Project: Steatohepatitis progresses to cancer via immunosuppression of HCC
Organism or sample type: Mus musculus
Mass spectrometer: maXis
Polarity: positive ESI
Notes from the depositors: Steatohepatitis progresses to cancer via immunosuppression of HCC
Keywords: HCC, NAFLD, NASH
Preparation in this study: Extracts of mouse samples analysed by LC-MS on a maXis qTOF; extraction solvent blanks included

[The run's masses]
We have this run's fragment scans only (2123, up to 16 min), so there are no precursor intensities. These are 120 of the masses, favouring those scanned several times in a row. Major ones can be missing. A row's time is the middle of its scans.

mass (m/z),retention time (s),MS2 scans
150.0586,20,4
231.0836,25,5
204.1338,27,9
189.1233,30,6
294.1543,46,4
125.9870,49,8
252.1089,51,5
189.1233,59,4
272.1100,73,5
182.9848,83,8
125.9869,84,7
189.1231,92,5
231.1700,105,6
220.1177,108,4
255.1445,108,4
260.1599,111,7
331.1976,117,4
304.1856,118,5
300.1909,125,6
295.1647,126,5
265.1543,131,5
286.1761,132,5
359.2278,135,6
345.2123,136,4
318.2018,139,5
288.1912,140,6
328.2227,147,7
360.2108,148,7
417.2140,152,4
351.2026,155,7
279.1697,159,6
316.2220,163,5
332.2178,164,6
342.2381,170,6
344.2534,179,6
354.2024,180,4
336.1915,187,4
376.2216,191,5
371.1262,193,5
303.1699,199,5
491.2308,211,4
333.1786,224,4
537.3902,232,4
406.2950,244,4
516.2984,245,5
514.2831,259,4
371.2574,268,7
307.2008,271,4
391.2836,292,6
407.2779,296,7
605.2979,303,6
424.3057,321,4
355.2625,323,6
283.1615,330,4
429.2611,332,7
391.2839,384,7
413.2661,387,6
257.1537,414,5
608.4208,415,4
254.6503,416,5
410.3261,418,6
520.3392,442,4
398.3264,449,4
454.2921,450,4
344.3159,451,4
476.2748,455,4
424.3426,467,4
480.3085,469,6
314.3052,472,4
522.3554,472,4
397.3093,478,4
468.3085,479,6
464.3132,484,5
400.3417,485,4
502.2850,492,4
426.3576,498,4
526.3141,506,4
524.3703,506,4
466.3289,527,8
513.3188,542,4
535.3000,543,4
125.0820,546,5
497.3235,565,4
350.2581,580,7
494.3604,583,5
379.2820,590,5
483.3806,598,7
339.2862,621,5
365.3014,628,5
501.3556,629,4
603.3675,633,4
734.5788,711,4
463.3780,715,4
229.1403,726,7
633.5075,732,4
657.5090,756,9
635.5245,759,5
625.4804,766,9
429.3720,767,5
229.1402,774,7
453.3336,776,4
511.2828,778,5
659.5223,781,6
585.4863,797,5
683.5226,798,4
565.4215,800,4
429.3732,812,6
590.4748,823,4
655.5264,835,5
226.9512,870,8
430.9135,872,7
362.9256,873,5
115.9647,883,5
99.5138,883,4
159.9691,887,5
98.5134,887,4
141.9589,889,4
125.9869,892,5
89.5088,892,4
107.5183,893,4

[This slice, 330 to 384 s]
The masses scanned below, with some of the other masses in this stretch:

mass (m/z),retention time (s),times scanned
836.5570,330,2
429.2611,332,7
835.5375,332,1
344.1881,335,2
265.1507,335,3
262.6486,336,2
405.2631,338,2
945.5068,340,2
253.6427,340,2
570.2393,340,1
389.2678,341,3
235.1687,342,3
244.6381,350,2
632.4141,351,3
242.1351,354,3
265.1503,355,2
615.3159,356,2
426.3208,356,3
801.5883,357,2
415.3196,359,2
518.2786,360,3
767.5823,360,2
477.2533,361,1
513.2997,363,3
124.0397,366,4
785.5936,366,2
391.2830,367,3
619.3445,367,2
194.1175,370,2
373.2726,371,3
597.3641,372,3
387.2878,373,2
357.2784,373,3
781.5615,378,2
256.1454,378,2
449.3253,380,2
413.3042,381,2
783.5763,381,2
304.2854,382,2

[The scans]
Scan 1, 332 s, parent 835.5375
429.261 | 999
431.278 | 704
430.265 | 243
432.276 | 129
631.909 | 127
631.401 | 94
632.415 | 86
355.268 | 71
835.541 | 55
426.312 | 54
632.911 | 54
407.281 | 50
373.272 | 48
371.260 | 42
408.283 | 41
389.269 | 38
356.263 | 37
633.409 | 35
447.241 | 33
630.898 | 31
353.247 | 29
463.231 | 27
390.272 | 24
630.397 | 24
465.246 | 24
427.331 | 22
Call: Ion formula probably C48H76NaO10+. Class: Steroids and steroid derivatives.
Peak assignments: 835.541 C48H76NaO10+ precursor; 631.401 C38H56NaO6+; 431.278 C24H40NaO5+; 407.281 C24H39O5+; 373.272 C22H38NaO3+; 371.260 C24H35O3+

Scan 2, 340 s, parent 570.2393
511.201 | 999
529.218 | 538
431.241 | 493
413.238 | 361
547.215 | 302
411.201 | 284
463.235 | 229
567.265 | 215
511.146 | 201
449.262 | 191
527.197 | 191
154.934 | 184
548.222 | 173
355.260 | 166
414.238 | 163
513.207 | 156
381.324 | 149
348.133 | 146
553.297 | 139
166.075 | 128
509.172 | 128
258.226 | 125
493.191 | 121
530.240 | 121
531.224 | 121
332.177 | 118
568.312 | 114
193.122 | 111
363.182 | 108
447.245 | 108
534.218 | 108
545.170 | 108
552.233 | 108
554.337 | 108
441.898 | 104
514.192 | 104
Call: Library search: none. No formula scored well. Precursor loses H2O to 552.233.

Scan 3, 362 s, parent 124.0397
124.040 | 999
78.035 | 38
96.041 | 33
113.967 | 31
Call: Likely formula C6H5NO2 ([M+H]+, ion C6H6NO2+).

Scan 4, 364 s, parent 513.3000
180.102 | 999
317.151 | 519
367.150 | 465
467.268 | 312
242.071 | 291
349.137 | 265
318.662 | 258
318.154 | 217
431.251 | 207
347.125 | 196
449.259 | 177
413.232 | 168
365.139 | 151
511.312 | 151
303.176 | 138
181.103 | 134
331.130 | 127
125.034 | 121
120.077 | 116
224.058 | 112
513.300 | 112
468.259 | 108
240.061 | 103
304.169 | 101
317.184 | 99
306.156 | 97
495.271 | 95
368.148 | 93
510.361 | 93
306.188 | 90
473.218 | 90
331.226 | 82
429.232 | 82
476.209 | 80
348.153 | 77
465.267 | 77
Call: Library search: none. No formula scored well. Low-mass fragments fit 125.034 C5H5N2O2+.

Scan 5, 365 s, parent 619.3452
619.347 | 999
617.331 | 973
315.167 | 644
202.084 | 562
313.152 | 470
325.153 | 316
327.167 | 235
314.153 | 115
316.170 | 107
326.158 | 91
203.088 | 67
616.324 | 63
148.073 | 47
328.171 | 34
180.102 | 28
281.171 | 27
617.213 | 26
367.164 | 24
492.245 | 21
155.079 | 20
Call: Ion formula probably C33H48N4NaO6+. Class: Tetrapyrroles and derivatives.

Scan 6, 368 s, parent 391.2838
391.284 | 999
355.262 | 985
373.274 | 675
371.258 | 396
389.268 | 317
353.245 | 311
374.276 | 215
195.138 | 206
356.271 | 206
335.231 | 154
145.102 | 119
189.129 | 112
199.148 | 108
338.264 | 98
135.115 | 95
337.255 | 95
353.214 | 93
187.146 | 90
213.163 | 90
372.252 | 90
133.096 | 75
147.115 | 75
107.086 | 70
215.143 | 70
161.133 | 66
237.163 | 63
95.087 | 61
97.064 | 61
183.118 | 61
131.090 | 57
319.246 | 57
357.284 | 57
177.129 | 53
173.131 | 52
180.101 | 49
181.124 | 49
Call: The ion is C24H39O4+. A better scan would help confirm this.

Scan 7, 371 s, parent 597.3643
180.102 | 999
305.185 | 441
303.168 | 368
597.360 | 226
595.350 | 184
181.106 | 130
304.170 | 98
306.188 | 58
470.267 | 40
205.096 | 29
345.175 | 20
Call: Tentatively Stercobilinogen, CCC1C(=O)NC(Cc2[nH]c(Cc3[nH]c(CC4NC(=O)C(C)C4CC)c(C)c3CCC(=O)O)c(CCC(=O)O)c2C)C1C (C33H48N4O6, [M+H]+).
Possible structures for C33H48N4O6 [M+H]+ (probability): Stercobilinogen, CCC1C(=O)NC(Cc2[nH]c(Cc3[nH]c(CC4NC(=O)C(C)C4CC)c(C)c3CCC(=O)O)c(CCC(=O)O)c2C)C1C (0.55); not listed (0.45)
Peak assignments: 597.360 C33H49N4O6+ precursor; 303.168 C12H23N4O5+; 180.102 C10H14NO2+

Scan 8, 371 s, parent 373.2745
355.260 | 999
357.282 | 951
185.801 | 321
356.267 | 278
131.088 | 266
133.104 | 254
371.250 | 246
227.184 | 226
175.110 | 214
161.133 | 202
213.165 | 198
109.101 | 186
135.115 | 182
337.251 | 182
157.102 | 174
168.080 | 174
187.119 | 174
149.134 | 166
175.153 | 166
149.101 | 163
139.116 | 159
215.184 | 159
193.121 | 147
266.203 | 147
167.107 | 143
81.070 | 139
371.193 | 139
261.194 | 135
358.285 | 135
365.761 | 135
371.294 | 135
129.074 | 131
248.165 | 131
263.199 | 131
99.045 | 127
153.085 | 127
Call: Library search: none. No formula scored well. Low-mass fragments fit 161.133 C12H17+, 157.102 C12H13+, 109.101 C8H13+, 99.045 C5H7O2+, 81.070 C6H9+.

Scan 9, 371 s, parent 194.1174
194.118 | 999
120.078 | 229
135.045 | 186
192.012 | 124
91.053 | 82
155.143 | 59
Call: The ion is C11H16NO2+.

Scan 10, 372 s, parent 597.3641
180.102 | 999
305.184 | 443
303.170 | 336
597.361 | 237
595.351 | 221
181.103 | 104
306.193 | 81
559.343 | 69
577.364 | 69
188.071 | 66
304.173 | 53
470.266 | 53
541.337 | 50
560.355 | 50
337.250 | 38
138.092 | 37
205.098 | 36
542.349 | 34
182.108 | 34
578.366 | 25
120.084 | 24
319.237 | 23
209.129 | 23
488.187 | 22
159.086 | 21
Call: Tentatively Stercobilinogen, CCC1C(=O)NC(Cc2[nH]c(Cc3[nH]c(CC4NC(=O)C(C)C4CC)c(C)c3CCC(=O)O)c(CCC(=O)O)c2C)C1C (C33H48N4O6, [M+H]+).
Possible structures for C33H48N4O6 [M+H]+ (probability): Stercobilinogen, CCC1C(=O)NC(Cc2[nH]c(Cc3[nH]c(CC4NC(=O)C(C)C4CC)c(C)c3CCC(=O)O)c(CCC(=O)O)c2C)C1C (0.52); not listed (0.48)
Peak assignments: 597.361 C33H49N4O6+ precursor; 541.337 C30H45N4O5+ (loss of C3H4O); 470.266 C26H36N3O5+ (loss of C7H13NO); 306.193 C14H28NO6+; 303.170 C17H23N2O3+; 188.071 C11H10NO2+; 180.102 C10H14NO2+

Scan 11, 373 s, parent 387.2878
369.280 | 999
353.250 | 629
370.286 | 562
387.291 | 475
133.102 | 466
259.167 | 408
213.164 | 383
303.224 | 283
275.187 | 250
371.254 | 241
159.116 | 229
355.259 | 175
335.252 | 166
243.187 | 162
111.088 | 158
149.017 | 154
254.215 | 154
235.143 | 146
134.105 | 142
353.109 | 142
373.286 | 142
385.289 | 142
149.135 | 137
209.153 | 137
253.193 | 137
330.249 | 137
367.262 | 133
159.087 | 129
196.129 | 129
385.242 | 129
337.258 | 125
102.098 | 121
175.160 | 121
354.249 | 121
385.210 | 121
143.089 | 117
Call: Ion formula probably C25H39O3+.

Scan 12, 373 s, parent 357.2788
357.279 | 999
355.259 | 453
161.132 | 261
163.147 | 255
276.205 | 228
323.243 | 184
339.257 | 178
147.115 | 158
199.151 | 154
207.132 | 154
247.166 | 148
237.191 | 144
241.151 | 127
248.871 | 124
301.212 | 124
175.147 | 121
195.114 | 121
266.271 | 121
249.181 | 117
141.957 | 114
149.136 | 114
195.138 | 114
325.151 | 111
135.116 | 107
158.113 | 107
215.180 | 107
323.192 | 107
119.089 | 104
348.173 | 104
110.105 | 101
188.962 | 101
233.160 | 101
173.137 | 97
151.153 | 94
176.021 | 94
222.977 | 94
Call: The ion is C24H37O2+. A better scan would help confirm this. Some main peaks are unassigned, so the spectrum may be mixed.

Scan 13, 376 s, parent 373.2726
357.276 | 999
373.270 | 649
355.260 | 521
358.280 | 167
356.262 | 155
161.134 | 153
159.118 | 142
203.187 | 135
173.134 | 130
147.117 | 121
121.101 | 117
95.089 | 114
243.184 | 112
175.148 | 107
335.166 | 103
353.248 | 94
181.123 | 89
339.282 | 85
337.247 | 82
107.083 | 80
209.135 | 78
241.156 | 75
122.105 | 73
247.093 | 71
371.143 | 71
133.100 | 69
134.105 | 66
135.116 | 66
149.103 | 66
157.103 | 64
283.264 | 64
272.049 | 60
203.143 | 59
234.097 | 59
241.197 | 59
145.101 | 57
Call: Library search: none. No formula scored well. Low-mass fragments fit 173.134 C13H17+, 161.134 C12H17+, 159.118 C12H15+, 147.117 C11H15+, 145.101 C11H13+, 121.101 C9H13+.

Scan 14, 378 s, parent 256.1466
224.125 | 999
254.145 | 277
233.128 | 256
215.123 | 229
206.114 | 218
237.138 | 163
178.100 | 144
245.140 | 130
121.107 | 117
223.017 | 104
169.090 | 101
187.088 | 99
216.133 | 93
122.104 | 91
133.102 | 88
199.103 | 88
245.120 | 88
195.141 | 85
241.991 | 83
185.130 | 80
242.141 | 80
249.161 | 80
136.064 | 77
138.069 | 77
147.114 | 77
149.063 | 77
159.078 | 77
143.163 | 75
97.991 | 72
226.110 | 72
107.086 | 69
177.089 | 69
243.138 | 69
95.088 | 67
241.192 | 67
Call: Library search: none. No formula scored well. Precursor loses C6H6 to 178.100. Low-mass fragments fit 133.102 C10H13+, 107.086 C8H11+.

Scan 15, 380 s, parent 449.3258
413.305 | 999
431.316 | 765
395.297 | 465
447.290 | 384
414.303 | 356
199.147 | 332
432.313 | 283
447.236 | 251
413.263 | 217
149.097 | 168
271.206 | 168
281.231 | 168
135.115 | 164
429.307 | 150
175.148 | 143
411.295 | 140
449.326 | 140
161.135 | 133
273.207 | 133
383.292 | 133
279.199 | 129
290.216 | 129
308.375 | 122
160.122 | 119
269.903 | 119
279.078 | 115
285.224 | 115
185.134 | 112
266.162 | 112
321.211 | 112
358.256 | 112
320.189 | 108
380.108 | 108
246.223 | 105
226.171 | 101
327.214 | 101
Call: The ion is C27H45O5+.

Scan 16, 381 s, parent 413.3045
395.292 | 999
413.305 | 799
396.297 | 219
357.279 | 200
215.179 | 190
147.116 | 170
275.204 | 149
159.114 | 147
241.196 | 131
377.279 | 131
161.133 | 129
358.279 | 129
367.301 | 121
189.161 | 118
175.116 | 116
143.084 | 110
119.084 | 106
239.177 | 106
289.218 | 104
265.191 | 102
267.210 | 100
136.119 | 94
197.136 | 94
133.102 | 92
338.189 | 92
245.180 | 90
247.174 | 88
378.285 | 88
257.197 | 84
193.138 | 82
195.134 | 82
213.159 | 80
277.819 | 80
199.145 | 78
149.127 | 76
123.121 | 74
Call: The ion is C27H41O3+.

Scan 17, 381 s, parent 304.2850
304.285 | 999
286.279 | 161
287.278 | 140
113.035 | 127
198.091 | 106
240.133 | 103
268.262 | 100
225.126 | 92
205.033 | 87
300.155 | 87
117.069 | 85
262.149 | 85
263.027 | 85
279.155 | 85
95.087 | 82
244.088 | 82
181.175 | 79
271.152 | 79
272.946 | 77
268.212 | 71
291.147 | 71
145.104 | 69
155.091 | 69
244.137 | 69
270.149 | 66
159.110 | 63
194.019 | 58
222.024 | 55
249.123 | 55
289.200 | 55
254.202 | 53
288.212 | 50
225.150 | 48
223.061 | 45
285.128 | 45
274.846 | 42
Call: Ion formula probably C17H38NO3+. A better scan would help confirm this.

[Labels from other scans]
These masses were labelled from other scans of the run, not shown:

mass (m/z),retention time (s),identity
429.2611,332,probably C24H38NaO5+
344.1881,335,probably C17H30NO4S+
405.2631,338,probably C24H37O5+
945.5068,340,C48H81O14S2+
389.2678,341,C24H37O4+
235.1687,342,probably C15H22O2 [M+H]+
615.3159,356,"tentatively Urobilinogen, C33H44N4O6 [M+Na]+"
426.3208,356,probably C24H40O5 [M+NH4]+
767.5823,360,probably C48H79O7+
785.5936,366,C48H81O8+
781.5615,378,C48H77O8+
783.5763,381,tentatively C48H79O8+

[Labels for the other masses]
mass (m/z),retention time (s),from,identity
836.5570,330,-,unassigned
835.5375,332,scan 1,tentatively C48H76NaO10+
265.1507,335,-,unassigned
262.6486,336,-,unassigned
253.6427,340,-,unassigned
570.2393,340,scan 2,unassigned
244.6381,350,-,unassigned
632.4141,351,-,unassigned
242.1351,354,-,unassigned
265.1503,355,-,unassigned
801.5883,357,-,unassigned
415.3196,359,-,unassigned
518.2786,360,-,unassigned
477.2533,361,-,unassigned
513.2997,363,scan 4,unassigned
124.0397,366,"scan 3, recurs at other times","probably C6H5NO2 [M+H]+ (perhaps background, or a peak's tail)"
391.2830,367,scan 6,probably C24H39O4+
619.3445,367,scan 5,tentatively C33H48N4NaO6+
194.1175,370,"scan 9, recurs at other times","probably C11H16NO2+ (perhaps background, or a peak's tail)"
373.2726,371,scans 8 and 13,unassigned
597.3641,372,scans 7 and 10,"tentatively Stercobilinogen, C33H48N4O6 [M+H]+"
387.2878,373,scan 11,tentatively C25H39O3+
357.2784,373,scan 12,probably C24H37O2+ (the spectrum may be mixed)
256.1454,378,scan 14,unassigned
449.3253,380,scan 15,probably C27H45O5+
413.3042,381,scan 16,probably C27H41O3+
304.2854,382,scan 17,tentatively C17H38NO3+